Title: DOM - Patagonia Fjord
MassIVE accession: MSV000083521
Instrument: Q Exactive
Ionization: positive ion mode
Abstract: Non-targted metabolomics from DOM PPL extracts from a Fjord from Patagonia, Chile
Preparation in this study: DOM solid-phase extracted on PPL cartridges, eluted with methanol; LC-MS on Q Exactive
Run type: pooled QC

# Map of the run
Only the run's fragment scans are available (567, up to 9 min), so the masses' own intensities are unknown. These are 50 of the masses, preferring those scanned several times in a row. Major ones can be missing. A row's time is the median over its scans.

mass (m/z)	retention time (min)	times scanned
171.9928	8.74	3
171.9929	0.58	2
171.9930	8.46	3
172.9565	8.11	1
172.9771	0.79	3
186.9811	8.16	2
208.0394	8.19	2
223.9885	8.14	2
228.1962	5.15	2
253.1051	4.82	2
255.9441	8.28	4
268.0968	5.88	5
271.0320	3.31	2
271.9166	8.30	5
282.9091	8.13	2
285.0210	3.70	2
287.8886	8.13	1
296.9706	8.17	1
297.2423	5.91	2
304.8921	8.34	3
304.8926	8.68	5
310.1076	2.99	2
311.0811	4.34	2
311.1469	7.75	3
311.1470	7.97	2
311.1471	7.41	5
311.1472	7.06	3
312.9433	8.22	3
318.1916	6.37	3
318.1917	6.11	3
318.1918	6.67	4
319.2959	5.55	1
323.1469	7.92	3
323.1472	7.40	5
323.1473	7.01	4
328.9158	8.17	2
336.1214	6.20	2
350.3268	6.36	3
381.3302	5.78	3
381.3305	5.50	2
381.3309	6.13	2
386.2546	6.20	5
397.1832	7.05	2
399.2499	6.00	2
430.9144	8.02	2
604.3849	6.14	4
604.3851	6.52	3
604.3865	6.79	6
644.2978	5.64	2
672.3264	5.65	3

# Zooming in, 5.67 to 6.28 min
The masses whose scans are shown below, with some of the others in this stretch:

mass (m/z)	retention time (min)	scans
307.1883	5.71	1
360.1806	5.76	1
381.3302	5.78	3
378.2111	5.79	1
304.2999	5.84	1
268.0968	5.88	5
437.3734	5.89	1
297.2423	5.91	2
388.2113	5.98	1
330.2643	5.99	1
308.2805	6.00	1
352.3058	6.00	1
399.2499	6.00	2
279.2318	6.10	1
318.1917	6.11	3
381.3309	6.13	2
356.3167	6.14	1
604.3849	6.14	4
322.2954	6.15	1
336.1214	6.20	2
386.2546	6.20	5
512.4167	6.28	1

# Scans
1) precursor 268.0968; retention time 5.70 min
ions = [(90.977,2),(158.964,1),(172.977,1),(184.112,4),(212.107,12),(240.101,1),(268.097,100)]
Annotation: Composition C16H14NO3+; not identified further. Confidence 0.97. Class: Coumarins and derivatives.
Peak assignments:
- 268.097 precursor
- 212.107 C14H14NO+
- 184.112 C13H14N+

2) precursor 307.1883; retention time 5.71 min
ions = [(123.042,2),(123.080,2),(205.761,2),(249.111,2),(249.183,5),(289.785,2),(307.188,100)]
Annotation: Ion formula probably C16H28NaO4+. Confidence 0.84.
Peak assignments:
- 307.188 precursor
- 249.183 C14H26NaO2+
- 123.080 C8H11O+
- 123.042 C5H8NaO2+

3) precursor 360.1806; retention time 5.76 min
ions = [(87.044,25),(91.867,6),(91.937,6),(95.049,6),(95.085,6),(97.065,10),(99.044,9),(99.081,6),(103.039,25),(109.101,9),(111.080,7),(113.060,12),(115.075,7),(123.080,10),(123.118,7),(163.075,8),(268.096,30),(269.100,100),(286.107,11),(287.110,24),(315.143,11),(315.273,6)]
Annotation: No annotation.

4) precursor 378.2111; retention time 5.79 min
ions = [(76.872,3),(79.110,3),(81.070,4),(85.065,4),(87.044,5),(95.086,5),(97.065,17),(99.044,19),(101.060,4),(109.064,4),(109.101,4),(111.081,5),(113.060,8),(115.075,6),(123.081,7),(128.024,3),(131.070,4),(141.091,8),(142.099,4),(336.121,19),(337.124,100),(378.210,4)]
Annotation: No annotation.

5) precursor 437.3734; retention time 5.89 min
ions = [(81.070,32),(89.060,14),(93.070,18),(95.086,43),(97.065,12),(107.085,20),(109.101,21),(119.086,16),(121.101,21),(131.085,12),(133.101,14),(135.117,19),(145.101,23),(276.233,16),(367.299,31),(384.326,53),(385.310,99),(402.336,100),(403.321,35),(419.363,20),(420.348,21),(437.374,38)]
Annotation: Mass differences fit NH3 to 420.348, H2O to 419.363, H2O + NH3 to 402.336.

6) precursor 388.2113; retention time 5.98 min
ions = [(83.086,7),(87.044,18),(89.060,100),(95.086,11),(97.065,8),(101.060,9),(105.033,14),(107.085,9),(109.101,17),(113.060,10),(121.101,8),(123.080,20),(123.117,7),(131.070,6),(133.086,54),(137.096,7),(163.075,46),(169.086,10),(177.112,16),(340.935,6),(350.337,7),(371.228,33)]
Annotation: Ion formula probably C22H30NO5+. Confidence 0.64.
Peak assignments:
- 169.086 C9H13O3+
- 163.075 C10H11O2+
- 137.096 C9H13O+
- 131.070 C6H11O3+
- 123.117 C9H15+
- 123.080 C8H11O+
- 121.101 C9H13+
- 113.060 C6H9O2+
- 109.101 C8H13+
- 107.085 C8H11+
- 105.033 C7H5O+
- 101.060 C5H9O2+
- 97.065 C6H9O+
- 95.086 C7H11+
- 87.044 C4H7O2+
- 83.086 C6H11+

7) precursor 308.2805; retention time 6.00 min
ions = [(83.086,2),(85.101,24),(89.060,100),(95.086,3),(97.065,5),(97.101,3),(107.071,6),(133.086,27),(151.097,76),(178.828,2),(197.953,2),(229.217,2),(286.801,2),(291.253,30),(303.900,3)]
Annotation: Tentatively 2-[2-(2-decoxyethoxy)ethoxy]ethanol, CCCCCCCCCCOCCOCCOCCO or a related isomer (C16H34O4, [M+NH4]+). Confidence 0.56. Class: Organooxygen compounds.
Peak assignments:
- 291.253 C16H35O4+
- 151.097 C6H15O4+
- 107.071 C4H11O3+
- 97.065 C6H9O+
- 85.101 C6H13+

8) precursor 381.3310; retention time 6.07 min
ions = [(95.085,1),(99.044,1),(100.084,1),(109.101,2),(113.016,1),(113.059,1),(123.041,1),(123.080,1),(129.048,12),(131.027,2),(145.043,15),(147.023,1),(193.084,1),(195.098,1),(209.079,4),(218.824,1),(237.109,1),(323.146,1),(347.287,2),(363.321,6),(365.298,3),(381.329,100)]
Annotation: Mass differences fit H2O to 363.321.

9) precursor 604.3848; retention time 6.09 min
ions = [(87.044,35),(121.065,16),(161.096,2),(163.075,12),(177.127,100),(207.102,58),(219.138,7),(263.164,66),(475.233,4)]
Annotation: Likely Cc1cc(CCC(=O)OCCOCCOCCOC(=O)CCc2cc(C)c(O)c(C(C)(C)C)c2)cc(C(C)(C)C)c1O (C34H50O8, [M+NH4]+). Confidence 0.85. Class: Benzene and substituted derivatives.
Peak assignments:
- 263.164 C16H23O3+ from *CCOC(=O)CCc1cc(C)c(O)c(C(C)(C)C)c1
- 219.138 C14H19O2+ from *C(=O)CCc1cc(C)c(O)c(C(C)(C)C)c1
- 207.102 C12H15O3+
- 177.127 C12H17O+ from *Cc1cc(C)c(O)c(C(C)(C)C)c1
- 163.075 C10H11O2+
- 121.065 C8H9O+
- 87.044 C4H7O2+
Candidates for C34H50O8 [M+NH4]+, with the chance of each:
- Cc1cc(CCC(=O)OCCOCCOCCOC(=O)CCc2cc(C)c(O)c(C(C)(C)C)c2)cc(C(C)(C)C)c1O: 85%
- other: 15%

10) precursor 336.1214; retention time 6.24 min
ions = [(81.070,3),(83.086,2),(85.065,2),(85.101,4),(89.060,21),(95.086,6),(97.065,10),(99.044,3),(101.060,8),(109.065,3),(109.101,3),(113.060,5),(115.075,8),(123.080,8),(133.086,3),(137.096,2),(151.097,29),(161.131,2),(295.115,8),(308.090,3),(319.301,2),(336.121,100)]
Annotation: Mass differences fit C2H4 to 308.090.

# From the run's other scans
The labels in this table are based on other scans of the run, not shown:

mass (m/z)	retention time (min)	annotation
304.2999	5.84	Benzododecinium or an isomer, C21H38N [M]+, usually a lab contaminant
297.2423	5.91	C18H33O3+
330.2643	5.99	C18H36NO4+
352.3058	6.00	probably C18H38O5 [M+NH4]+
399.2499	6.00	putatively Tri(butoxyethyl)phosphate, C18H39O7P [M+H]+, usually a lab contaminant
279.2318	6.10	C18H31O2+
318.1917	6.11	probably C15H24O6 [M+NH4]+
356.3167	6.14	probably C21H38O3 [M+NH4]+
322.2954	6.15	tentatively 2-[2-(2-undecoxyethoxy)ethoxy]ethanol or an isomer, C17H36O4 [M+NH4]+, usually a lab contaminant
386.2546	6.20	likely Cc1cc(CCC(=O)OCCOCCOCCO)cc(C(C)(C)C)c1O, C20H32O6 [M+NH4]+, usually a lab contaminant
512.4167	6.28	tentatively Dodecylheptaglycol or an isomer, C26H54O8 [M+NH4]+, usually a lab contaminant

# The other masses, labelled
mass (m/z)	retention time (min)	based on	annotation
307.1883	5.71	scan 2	tentatively C16H28NaO4+
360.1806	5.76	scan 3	no label
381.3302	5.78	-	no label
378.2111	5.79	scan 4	no label
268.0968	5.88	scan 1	C16H14NO3+
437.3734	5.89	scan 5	no label
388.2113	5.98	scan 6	tentatively C22H30NO5+
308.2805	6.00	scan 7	tentatively 2-[2-(2-decoxyethoxy)ethoxy]ethanol or an isomer, C16H34O4 [M+NH4]+, usually a lab contaminant
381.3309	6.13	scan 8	no label
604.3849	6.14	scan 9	likely Cc1cc(CCC(=O)OCCOCCOCCOC(=O)CCc2cc(C)c(O)c(C(C)(C)C)c2)cc(C(C)(C)C)c1O, C34H50O8 [M+NH4]+, usually a lab contaminant
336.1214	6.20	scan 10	no label